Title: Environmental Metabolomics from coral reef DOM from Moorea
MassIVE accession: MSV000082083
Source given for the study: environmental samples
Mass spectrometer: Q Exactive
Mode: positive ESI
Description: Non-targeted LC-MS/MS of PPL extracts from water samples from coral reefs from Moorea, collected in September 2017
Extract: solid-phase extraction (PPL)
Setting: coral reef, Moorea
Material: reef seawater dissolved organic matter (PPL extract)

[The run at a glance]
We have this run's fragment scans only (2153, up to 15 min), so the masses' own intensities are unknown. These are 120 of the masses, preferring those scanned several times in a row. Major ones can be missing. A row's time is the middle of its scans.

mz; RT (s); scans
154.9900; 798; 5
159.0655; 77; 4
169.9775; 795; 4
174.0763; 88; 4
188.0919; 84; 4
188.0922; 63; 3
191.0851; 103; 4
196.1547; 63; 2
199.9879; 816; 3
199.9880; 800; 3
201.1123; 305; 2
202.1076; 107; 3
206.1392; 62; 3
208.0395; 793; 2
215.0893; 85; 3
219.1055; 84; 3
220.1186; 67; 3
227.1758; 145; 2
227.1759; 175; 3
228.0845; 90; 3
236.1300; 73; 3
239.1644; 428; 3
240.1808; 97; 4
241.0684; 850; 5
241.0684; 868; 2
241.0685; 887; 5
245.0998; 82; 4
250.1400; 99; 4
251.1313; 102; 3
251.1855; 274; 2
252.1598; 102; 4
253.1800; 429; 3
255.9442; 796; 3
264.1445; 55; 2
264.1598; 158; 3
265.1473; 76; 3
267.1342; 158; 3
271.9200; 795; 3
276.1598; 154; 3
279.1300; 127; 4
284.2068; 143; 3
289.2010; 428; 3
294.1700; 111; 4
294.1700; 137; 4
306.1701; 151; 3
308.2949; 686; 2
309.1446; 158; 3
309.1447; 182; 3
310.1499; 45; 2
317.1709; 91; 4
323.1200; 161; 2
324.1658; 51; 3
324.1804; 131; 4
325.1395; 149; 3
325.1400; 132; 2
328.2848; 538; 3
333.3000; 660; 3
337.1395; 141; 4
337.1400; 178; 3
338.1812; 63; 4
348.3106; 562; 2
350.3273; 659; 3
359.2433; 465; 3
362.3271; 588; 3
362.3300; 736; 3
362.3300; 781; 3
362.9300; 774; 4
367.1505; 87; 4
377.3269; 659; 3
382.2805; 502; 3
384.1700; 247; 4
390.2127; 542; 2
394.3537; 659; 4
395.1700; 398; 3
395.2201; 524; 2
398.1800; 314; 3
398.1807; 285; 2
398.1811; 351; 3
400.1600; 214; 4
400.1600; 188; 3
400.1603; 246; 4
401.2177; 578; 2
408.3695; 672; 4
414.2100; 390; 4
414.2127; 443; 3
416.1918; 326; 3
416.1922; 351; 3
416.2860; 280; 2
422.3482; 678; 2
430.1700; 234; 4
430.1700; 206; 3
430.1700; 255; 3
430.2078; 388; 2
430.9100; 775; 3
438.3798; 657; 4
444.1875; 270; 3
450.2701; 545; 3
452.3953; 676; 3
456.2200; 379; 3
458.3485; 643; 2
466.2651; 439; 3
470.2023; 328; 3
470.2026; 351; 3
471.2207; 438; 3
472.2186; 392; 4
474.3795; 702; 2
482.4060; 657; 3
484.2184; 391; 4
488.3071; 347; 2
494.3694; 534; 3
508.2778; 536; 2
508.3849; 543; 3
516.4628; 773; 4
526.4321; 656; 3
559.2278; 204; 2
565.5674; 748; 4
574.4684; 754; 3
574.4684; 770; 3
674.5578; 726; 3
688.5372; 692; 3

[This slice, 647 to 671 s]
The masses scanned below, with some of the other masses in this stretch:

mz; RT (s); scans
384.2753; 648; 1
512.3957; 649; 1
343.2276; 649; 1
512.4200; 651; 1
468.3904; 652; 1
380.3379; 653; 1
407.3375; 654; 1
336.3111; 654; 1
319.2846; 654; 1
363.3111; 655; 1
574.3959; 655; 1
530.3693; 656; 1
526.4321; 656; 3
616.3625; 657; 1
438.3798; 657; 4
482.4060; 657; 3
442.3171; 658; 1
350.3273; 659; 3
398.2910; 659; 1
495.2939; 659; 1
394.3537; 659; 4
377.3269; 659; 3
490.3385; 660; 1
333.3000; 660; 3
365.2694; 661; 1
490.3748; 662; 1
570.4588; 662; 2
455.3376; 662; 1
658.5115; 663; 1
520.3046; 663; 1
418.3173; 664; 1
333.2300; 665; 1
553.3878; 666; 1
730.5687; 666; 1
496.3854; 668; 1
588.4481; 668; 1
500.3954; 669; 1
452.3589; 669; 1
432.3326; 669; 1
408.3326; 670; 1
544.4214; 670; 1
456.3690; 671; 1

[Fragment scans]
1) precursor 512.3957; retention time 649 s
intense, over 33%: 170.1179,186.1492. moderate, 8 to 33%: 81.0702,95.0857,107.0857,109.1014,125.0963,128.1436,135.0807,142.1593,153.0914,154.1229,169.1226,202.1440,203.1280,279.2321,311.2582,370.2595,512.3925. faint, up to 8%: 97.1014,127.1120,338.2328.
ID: Composition C29H54NO6+; not identified further.
Peaks: m/z 81.0702 C6H9+; m/z 95.0857 C7H11+; m/z 97.1014 C7H13+; m/z 107.0857 C8H11+; m/z 109.1014 C8H13+; m/z 125.0963 C8H13O+; m/z 127.1120 C8H15O+; m/z 128.1436 C8H18N+; m/z 135.0807 C9H11O+; m/z 142.1593 C9H20N+; m/z 153.0914 C9H13O2+; m/z 154.1229 C9H16NO+; m/z 169.1226 C10H17O2+; m/z 170.1179 C9H16NO2+; m/z 186.1492 C10H20NO2+; m/z 202.1440 C10H20NO3+; m/z 203.1280 C10H19O4+; m/z 279.2321 C18H31O2+; m/z 311.2582 C19H35O3+; m/z 338.2328 C19H32NO4+; m/z 370.2595 C20H36NO5+; m/z 512.3925 precursor

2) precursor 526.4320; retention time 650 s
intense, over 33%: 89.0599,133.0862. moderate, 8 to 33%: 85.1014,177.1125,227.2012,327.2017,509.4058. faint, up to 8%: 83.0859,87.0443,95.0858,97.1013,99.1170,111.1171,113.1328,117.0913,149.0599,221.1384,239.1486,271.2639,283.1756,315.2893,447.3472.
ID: Ion C27H60NO8+, likely [M+NH4]+ of C27H56O8; structure open.
Peaks: m/z 85.1014 C6H13+; m/z 111.1171 C8H15+; m/z 117.0913 C6H13O2+; m/z 227.2012 C14H27O2+; m/z 283.1756 C12H27O7+; m/z 327.2017 C14H31O8+; m/z 509.4058 C27H57O8+ (NH3 lost)
Possible structures for C27H56O8 [M+NH4]+ (probability): CCCCCCCCCCCCCOCCOCCOCCOCCOCCOCCOCCO, p=19%; CCCCCCCCCCCC(C)OCCOCCOCCOCCOCCOCCOCCO (in silico), p=10%; none of these, p=71%

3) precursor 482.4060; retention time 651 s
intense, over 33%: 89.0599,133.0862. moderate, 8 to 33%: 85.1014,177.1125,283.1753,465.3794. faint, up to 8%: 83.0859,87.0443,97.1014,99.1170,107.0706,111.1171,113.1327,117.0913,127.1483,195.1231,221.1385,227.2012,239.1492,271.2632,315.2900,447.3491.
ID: Ion C25H56NO7+, likely [M+NH4]+ of C25H52O7; structure open.
Peaks: m/z 85.1014 C6H13+; m/z 111.1171 C8H15+; m/z 283.1753 C12H27O7+; m/z 465.3794 C25H53O7+ (NH3 lost)

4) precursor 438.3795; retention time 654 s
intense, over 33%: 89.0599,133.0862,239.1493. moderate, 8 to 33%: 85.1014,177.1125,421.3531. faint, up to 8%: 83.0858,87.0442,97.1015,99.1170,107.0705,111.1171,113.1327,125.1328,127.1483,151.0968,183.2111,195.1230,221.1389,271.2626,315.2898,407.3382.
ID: Ion C23H52NO6+, likely [M+NH4]+ of C23H48O6; structure open. Class: Organooxygen compounds.
Peaks: m/z 85.1014 C6H13+; m/z 151.0968 C6H15O4+; m/z 195.1230 C8H19O5+; m/z 239.1493 C10H23O6+; m/z 421.3531 C23H49O6+ (NH3 lost)

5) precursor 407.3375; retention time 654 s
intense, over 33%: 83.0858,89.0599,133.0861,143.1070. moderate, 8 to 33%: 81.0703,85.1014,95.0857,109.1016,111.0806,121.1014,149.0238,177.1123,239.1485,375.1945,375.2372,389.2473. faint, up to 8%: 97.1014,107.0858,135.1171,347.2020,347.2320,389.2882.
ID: Tentatively Laureth-5, CCCCCCCCCCCCOCCOCCOCCOCCOCCO or a related isomer (C22H46O6, [M+H]+). Class: Organooxygen compounds.
Peaks: m/z 81.0703 C6H9+; m/z 83.0858 C6H11+; m/z 85.1014 C6H13+; m/z 95.0857 C7H11+; m/z 97.1014 C7H13+; m/z 107.0858 C8H11+; m/z 109.1016 C8H13+; m/z 111.0806 C7H11O+; m/z 121.1014 C9H13+; m/z 135.1171 C10H15+; m/z 143.1070 C8H15O2+; m/z 239.1485 C10H23O6+

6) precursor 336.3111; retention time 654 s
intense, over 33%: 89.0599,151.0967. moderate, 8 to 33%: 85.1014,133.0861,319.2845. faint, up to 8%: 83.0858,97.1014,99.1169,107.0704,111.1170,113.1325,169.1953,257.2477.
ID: [M+NH4]+ of C18H38O4; probably Triethylene Glycol Monododecyl Ether, CCCCCCCCCCCCOCCOCCOCCO or a near isomer.
Peaks: m/z 85.1014 C6H13+; m/z 107.0704 C4H11O3+; m/z 151.0967 C6H15O4+; m/z 319.2845 C18H39O4+ (NH3 lost)

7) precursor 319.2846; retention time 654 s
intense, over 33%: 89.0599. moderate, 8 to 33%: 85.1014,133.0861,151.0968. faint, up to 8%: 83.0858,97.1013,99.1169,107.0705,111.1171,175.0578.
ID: Comes out with scan 6, and together they fit one molecule, C18H38O4, as [M+NH4]+ there and [M+H]+ here. Level 3: C18H38O4 | [M+H]+ | Triethylene Glycol Monododecyl Ether or isomer | CCCCCCCCCCCCOCCOCCOCCO The spectrum does not place double bonds or branches.
Peaks: m/z 85.1014 C6H13+; m/z 97.1013 C7H13+; m/z 99.1169 C7H15+; m/z 107.0705 C4H11O3+; m/z 151.0968 C6H15O4+

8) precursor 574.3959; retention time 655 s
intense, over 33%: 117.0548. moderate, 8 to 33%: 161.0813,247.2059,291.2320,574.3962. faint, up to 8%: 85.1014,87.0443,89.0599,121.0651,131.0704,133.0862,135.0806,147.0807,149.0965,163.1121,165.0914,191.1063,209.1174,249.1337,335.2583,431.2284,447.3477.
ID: Tentatively CCCCCCCCCc1ccc(OCCOCCOCCOCCOCCOCCOCC(=O)OC)cc1 or a related isomer (C30H52O9, [M+NH4]+). Class: Phenol ethers.
Peaks: m/z 85.1014 C6H13+; m/z 87.0443 C4H7O2+; m/z 89.0599 C4H9O2+; m/z 117.0548 C5H9O3+; m/z 121.0651 C8H9O+; m/z 147.0807 C10H11O+; m/z 161.0813 C7H13O4+; m/z 165.0914 C10H13O2+; m/z 247.2059 C17H27O+; m/z 291.2320 C19H31O2+; m/z 574.3962 precursor
Possible structures for C30H52O9 [M+NH4]+ (probability): CCCCCCCCCc1ccc(OCCOCCOCCOCCOCCOCCOCC(=O)OC)cc1, p=41%; CCCCCCCCCc1ccc(OCCOCCOCCOCCOCCOCCOCCC(=O)O)cc1, p=19%; none of these, p=40%

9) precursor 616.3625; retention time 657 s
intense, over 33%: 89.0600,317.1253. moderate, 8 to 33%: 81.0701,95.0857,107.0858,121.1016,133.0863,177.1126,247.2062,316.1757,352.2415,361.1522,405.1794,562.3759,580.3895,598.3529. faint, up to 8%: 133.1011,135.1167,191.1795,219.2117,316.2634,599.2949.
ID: Low-mass fragments fit 135.1167 C10H15+, 133.1011 C10H13+, 133.0863 C6H13O3+, 121.1016 C9H13+, 107.0858 C8H11+, 95.0857 C7H11+, 89.0600 C4H9O2+, 81.0701 C6H9+.

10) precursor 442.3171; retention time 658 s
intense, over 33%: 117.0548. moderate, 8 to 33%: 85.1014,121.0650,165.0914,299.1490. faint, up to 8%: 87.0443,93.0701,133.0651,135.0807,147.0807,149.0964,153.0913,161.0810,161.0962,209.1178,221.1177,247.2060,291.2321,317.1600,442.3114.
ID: Ion C24H44NO6+, likely [M+NH4]+ of C24H40O6; structure open. Class: Phenol ethers.
Peaks: m/z 85.1014 C6H13+; m/z 87.0443 C4H7O2+; m/z 117.0548 C5H9O3+; m/z 121.0650 C8H9O+; m/z 165.0914 C10H13O2+; m/z 247.2060 C17H27O+; m/z 291.2321 C19H31O2+; m/z 299.1490 C15H23O6+
Possible structures for C24H40O6 [M+NH4]+ (probability): CCCCCCCCCc1ccc(OCCOCCOCCOCC(=O)OC)cc1, p=43%; CCCCCCC(C)(C)c1ccc(OCCOCCOCCOCC(=O)OC)cc1 (in silico), p=4%; none of these, p=53%

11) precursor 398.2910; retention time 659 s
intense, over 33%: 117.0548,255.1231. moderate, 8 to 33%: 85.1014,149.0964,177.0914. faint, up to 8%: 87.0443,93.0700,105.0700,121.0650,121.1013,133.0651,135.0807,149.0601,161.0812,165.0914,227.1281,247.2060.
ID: Composition C22H40NO5+; not identified further.
Peaks: m/z 85.1014 C6H13+; m/z 117.0548 C5H9O3+; m/z 121.0650 C8H9O+; m/z 133.0651 C9H9O+; m/z 149.0964 C10H13O+; m/z 177.0914 C11H13O2+; m/z 255.1231 C13H19O5+

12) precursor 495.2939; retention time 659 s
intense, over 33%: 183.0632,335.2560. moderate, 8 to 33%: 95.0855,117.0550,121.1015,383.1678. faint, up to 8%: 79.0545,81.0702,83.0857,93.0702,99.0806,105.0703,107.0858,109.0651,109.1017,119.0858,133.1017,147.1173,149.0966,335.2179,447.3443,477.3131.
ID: Low-mass fragments fit 133.1017 C10H13+, 121.1015 C9H13+, 117.0550 C5H9O3+, 95.0855 C7H11+, 81.0702 C6H9+. Ranked ion formulas (unconfirmed): C25H44NaO8+ 0.10.

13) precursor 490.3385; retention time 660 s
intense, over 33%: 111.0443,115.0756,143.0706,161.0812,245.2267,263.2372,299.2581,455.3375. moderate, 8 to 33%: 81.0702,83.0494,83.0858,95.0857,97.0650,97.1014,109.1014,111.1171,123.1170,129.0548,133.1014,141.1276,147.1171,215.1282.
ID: Ion C25H48NO8+, likely [M+NH4]+ of C25H44O8; structure open. This scan alone may not settle the call.
Peaks: m/z 81.0702 C6H9+; m/z 83.0494 C5H7O+; m/z 83.0858 C6H11+; m/z 95.0857 C7H11+; m/z 97.0650 C6H9O+; m/z 97.1014 C7H13+; m/z 109.1014 C8H13+; m/z 111.0443 C6H7O2+; m/z 111.1171 C8H15+; m/z 115.0756 C6H11O2+; m/z 123.1170 C9H15+; m/z 129.0548 C6H9O3+; m/z 133.1014 C10H13+; m/z 141.1276 C9H17O+; m/z 143.0706 C7H11O3+; m/z 147.1171 C11H15+; m/z 161.0812 C7H13O4+; m/z 215.1282 C11H19O4+; m/z 245.2267 C18H29+; m/z 263.2372 C18H31O+; m/z 299.2581 C18H35O3+

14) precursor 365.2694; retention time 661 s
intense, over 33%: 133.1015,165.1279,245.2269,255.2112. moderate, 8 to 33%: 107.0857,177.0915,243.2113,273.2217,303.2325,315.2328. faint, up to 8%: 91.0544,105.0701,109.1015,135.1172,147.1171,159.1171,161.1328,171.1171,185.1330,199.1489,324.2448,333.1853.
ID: Composition C22H37O4+; not identified further.
Peaks: m/z 91.0544 C7H7+; m/z 105.0701 C8H9+; m/z 107.0857 C8H11+; m/z 109.1015 C8H13+; m/z 133.1015 C10H13+; m/z 135.1172 C10H15+; m/z 147.1171 C11H15+; m/z 159.1171 C12H15+; m/z 161.1328 C12H17+; m/z 165.1279 C11H17O+; m/z 171.1171 C13H15+; m/z 177.0915 C11H13O2+; m/z 185.1330 C14H17+; m/z 199.1489 C15H19+; m/z 243.2113 C18H27+; m/z 245.2269 C18H29+; m/z 255.2112 C19H27+; m/z 273.2217 C19H29O+ (C3H8O3 lost); m/z 303.2325 C20H31O2+ (C2H6O2 lost); m/z 315.2328 C21H31O2+

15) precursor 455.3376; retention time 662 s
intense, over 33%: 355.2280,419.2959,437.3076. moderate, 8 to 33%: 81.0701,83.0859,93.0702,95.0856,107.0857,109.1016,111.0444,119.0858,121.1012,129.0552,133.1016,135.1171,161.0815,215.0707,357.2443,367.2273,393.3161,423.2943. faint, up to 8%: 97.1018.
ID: Tentative composition C26H47O6+.

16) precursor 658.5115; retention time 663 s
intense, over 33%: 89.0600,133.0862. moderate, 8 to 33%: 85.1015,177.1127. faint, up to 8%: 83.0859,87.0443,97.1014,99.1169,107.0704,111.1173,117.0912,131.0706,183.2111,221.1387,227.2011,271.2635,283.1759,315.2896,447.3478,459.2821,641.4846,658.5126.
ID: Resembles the [M+NH4]+ spectrum of Polidocanol (CCCCCCCCCCCCOCCOCCOCCOCCOCCOCCOCCOCCOCCO, m/z 600.4681); the precursor differs by +C3H6O. So [M+NH4]+ of C33H68O11. The scaffold is a hypothesis.
Peaks: m/z 83.0859 C6H11+; m/z 85.1015 C6H13+; m/z 87.0443 C4H7O2+; m/z 89.0600 C4H9O2+; m/z 97.1014 C7H13+; m/z 99.1169 C7H15+; m/z 107.0704 C4H11O3+; m/z 111.1173 C8H15+; m/z 117.0912 C6H13O2+; m/z 131.0706 C6H11O3+; m/z 133.0862 C6H13O3+; m/z 177.1127 C8H17O4+; m/z 221.1387 C10H21O5+; m/z 271.2635 C17H35O2+; m/z 283.1759 C12H27O7+; m/z 315.2896 C19H39O3+; m/z 641.4846 C33H69O11+ (NH3 lost); m/z 658.5126 precursor

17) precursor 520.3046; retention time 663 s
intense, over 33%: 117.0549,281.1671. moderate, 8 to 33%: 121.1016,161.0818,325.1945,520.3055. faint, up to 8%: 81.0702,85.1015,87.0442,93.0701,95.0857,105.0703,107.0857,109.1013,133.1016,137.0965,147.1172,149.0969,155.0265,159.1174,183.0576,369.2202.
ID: Tentative composition C25H47NO8P+.
Peaks: m/z 81.0702 C6H9+; m/z 87.0442 C4H7O2+; m/z 93.0701 C7H9+; m/z 95.0857 C7H11+; m/z 107.0857 C8H11+; m/z 109.1013 C8H13+; m/z 117.0549 C5H9O3+; m/z 121.1016 C9H13+; m/z 133.1016 C10H13+; m/z 147.1172 C11H15+; m/z 149.0969 C10H13O+; m/z 159.1174 C12H15+; m/z 161.0818 C7H13O4+; m/z 325.1945 C18H30O3P+; m/z 369.2202 C20H34O4P+; m/z 520.3055 precursor

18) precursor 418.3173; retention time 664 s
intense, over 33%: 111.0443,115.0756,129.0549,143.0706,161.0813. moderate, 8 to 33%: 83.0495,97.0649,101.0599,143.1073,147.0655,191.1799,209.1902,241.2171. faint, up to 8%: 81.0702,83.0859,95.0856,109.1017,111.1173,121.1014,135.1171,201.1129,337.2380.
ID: Ion C22H44NO6+, likely [M+NH4]+ of C22H40O6; structure open.
Peaks: m/z 81.0702 C6H9+; m/z 83.0495 C5H7O+; m/z 83.0859 C6H11+; m/z 95.0856 C7H11+; m/z 97.0649 C6H9O+; m/z 101.0599 C5H9O2+; m/z 109.1017 C8H13+; m/z 111.0443 C6H7O2+; m/z 111.1173 C8H15+; m/z 115.0756 C6H11O2+; m/z 121.1014 C9H13+; m/z 129.0549 C6H9O3+; m/z 135.1171 C10H15+; m/z 143.0706 C7H11O3+; m/z 143.1073 C8H15O2+; m/z 147.0655 C6H11O4+; m/z 161.0813 C7H13O4+; m/z 191.1799 C14H23+; m/z 201.1129 C10H17O4+; m/z 209.1902 C14H25O+; m/z 241.2171 C15H29O2+; m/z 337.2380 C20H33O4+

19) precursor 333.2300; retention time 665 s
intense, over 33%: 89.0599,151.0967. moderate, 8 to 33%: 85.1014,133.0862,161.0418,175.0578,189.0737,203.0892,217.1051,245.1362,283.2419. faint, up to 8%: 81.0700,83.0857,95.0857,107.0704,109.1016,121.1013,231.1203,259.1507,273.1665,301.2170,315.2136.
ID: Low-mass fragments fit 133.0862 C6H13O3+, 107.0704 C4H11O3+, 95.0857 C7H11+, 89.0599 C4H9O2+, 85.1014 C6H13+, 83.0857 C6H11+.

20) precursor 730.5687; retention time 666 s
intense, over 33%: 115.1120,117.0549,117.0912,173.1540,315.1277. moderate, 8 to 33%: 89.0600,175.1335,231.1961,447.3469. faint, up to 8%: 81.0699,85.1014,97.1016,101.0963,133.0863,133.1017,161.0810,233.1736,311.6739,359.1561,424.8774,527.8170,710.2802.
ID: Ion C37H80NO12+, likely [M+NH4]+ of C37H76O12; structure open.
Peaks: m/z 85.1014 C6H13+; m/z 89.0600 C4H9O2+; m/z 97.1016 C7H13+; m/z 101.0963 C6H13O+; m/z 115.1120 C7H15O+; m/z 117.0549 C5H9O3+; m/z 117.0912 C6H13O2+; m/z 173.1540 C10H21O2+; m/z 175.1335 C9H19O3+; m/z 231.1961 C13H27O3+
Possible structures for C37H76O12 [M+NH4]+ (probability): CCCCOCC(C)OCC(C)OCC(C)OCC(C)OCC(C)OCC(C)OCC(C)OCC(C)OCC(C)OCC(C)OCC(C)O, p=7%; CCCCOC(C)COC(C)COC(C)COC(C)COC(C)COC(C)COC(C)COC(C)COC(C)COC(C)COC(C)CO, p=4%; none of these, p=89%

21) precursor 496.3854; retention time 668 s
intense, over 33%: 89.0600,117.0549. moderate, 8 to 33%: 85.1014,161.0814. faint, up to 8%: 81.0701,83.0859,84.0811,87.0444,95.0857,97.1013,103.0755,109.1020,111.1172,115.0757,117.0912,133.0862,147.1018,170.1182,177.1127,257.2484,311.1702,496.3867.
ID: [M+NH4]+ of C25H50O8; probably CCCCCCCCCCCCOCCOCCOCCOCCOCCOCC(=O)OC or a near isomer.
Peaks: m/z 85.1014 C6H13+; m/z 89.0600 C4H9O2+; m/z 111.1172 C8H15+; m/z 117.0549 C5H9O3+; m/z 133.0862 C6H13O3+; m/z 161.0814 C7H13O4+; m/z 257.2484 C16H33O2+; m/z 311.1702 C13H27O8+; m/z 496.3867 precursor

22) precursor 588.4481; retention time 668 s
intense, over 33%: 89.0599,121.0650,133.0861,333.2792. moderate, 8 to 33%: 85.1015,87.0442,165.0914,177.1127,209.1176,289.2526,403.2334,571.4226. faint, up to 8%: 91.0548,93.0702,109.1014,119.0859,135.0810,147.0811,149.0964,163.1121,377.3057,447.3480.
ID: Tentative composition C32H62NO8+.
Peaks: m/z 85.1015 C6H13+; m/z 87.0442 C4H7O2+; m/z 91.0548 C7H7+; m/z 93.0702 C7H9+; m/z 109.1014 C8H13+; m/z 119.0859 C9H11+; m/z 121.0650 C8H9O+; m/z 135.0810 C9H11O+; m/z 147.0811 C10H11O+; m/z 149.0964 C10H13O+; m/z 163.1121 C11H15O+; m/z 165.0914 C10H13O2+; m/z 209.1176 C12H17O3+; m/z 289.2526 C20H33O+; m/z 403.2334 C20H35O8+; m/z 571.4226 C32H59O8+ (NH3 lost)
Possible structures for C32H58O8 [M+NH4]+ (probability): CCCCCCCCCCCCc1ccc(OCCOCCOCCOCCOCCOCCOCCO)cc1, p=40%; none of these, p=60%

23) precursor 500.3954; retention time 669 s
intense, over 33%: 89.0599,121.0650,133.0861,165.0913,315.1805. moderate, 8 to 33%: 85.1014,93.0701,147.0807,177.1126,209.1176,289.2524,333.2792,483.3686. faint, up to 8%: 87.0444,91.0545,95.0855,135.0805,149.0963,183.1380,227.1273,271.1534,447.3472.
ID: Composition C28H54NO6+; not identified further.
Peaks: m/z 85.1014 C6H13+; m/z 87.0444 C4H7O2+; m/z 93.0701 C7H9+; m/z 121.0650 C8H9O+; m/z 147.0807 C10H11O+; m/z 165.0913 C10H13O2+; m/z 209.1176 C12H17O3+; m/z 227.1273 C12H19O4+; m/z 315.1805 C16H27O6+; m/z 447.3472 C28H47O4+ (2 H2O + NH3 lost); m/z 483.3686 C28H51O6+ (NH3 lost)

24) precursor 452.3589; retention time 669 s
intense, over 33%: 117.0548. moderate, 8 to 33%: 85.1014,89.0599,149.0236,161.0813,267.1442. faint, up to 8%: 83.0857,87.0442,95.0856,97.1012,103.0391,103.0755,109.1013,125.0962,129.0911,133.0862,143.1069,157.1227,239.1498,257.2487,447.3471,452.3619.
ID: Tentatively CCCCCCCCCCCCOCCOCCOCCOCCOCC(=O)OC or a related isomer (C23H46O7, [M+NH4]+). Class: Carboxylic acids and derivatives.
Peaks: m/z 85.1014 C6H13+; m/z 89.0599 C4H9O2+; m/z 97.1012 C7H13+; m/z 103.0755 C5H11O2+; m/z 117.0548 C5H9O3+; m/z 133.0862 C6H13O3+; m/z 161.0813 C7H13O4+; m/z 267.1442 C11H23O7+; m/z 452.3619 precursor

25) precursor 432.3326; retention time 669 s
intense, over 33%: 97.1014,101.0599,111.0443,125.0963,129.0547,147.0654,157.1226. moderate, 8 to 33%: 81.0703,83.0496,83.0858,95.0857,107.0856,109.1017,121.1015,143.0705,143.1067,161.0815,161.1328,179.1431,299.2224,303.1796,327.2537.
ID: Ion C23H46NO6+, likely [M+NH4]+ of C23H42O6; structure open.
Peaks: m/z 81.0703 C6H9+; m/z 83.0496 C5H7O+; m/z 83.0858 C6H11+; m/z 95.0857 C7H11+; m/z 97.1014 C7H13+; m/z 101.0599 C5H9O2+; m/z 107.0856 C8H11+; m/z 109.1017 C8H13+; m/z 111.0443 C6H7O2+; m/z 121.1015 C9H13+; m/z 125.0963 C8H13O+; m/z 129.0547 C6H9O3+; m/z 143.0705 C7H11O3+; m/z 143.1067 C8H15O2+; m/z 147.0654 C6H11O4+; m/z 157.1226 C9H17O2+; m/z 161.0815 C7H13O4+; m/z 161.1328 C12H17+; m/z 179.1431 C12H19O+; m/z 299.2224 C17H31O4+; m/z 303.1796 C15H27O6+; m/z 327.2537 C19H35O4+

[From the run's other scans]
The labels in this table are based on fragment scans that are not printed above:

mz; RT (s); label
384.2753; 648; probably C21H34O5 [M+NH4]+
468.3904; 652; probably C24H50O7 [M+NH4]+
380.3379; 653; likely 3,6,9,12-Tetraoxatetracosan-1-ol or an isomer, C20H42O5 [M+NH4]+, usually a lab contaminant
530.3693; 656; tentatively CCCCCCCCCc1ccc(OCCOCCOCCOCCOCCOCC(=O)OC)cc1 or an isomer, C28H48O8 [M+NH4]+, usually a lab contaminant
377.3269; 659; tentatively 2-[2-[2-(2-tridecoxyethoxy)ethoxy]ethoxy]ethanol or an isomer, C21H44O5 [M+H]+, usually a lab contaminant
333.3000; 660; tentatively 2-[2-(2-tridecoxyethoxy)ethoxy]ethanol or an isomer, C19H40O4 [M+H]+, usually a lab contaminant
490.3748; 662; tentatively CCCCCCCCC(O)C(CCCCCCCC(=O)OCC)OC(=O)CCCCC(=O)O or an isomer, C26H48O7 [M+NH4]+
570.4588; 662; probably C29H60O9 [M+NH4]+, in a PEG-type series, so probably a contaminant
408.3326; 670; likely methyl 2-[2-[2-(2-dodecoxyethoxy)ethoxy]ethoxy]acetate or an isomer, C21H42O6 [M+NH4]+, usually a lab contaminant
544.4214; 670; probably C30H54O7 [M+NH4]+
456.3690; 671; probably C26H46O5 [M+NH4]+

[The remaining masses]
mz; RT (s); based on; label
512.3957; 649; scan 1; C29H54NO6+
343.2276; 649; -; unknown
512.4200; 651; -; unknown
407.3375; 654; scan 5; tentatively Laureth-5 or an isomer, C22H46O6 [M+H]+, usually a lab contaminant
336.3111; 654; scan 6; likely Triethylene Glycol Monododecyl Ether or an isomer, C18H38O4 [M+NH4]+, usually a lab contaminant
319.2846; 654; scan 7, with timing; probably [M+H]+ of the molecule that gives 336.3111 (likely Triethylene Glycol Monododecyl Ether or an isomer), usually a lab contaminant
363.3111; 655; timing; probably [M+H]+ of the molecule that gives 380.3379 (likely 3,6,9,12-Tetraoxatetracosan-1-ol or an isomer), usually a lab contaminant
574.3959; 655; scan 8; tentatively CCCCCCCCCc1ccc(OCCOCCOCCOCCOCCOCCOCC(=O)OC)cc1 or an isomer, C30H52O9 [M+NH4]+, usually a lab contaminant
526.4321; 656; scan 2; probably C27H56O8 [M+NH4]+, in a PEG-type series, so probably a contaminant
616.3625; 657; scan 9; unknown
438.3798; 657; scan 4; probably C23H48O6 [M+NH4]+, in a PEG-type series, so probably a contaminant
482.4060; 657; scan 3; probably C25H52O7 [M+NH4]+, in a PEG-type series, so probably a contaminant
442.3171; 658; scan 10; probably C24H40O6 [M+NH4]+
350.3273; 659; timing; probably [M+NH4]+ of the molecule that gives 333.3000 (tentatively 2-[2-(2-tridecoxyethoxy)ethoxy]ethanol or an isomer), usually a lab contaminant
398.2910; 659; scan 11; C22H40NO5+
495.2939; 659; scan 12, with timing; probably [M+Na]+ of the molecule that gives 490.3385 (C25H44O8)
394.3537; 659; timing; probably [M+NH4]+ of the molecule that gives 377.3269 (C21H44O5), usually a lab contaminant
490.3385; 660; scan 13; probably C25H44O8 [M+NH4]+
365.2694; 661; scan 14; C22H37O4+
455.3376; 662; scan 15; tentatively C26H47O6+
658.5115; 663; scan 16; probably C33H68O11 [M+NH4]+
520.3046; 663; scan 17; tentatively C25H47NO8P+
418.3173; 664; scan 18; probably C22H40O6 [M+NH4]+
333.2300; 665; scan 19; unknown
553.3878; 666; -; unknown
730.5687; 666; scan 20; probably C37H76O12 [M+NH4]+
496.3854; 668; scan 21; likely CCCCCCCCCCCCOCCOCCOCCOCCOCCOCC(=O)OC or an isomer, C25H50O8 [M+NH4]+, usually a lab contaminant
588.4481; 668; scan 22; tentatively C32H62NO8+
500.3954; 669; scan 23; C28H54NO6+
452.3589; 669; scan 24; tentatively CCCCCCCCCCCCOCCOCCOCCOCCOCC(=O)OC or an isomer, C23H46O7 [M+NH4]+, usually a lab contaminant
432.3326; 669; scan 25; probably C23H42O6 [M+NH4]+

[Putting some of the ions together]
- At 653 s, 2 masses probably come from one molecule, likely 3,6,9,12-Tetraoxatetracosan-1-ol or an isomer (C20H42O5), usually a lab contaminant: 380.3379 [M+NH4]+ and 363.3111 [M+H]+.
- At 654 s, 2 masses probably come from one molecule, likely Triethylene Glycol Monododecyl Ether or an isomer (C18H38O4), usually a lab contaminant: 336.3111 [M+NH4]+ and 319.2846 [M+H]+.
- At 659 s, 2 masses probably come from one molecule, tentatively 2-[2-[2-(2-tridecoxyethoxy)ethoxy]ethoxy]ethanol or an isomer (C21H44O5), usually a lab contaminant: 377.3269 [M+H]+ and 394.3537 [M+NH4]+.
- At 660 s, 2 masses probably come from one molecule, C25H44O8: 490.3385 [M+NH4]+ and 495.2939 [M+Na]+.
- At 660 s, 2 masses probably come from one molecule, tentatively 2-[2-(2-tridecoxyethoxy)ethoxy]ethanol or an isomer (C19H40O4), usually a lab contaminant: 333.3000 [M+H]+ and 350.3273 [M+NH4]+.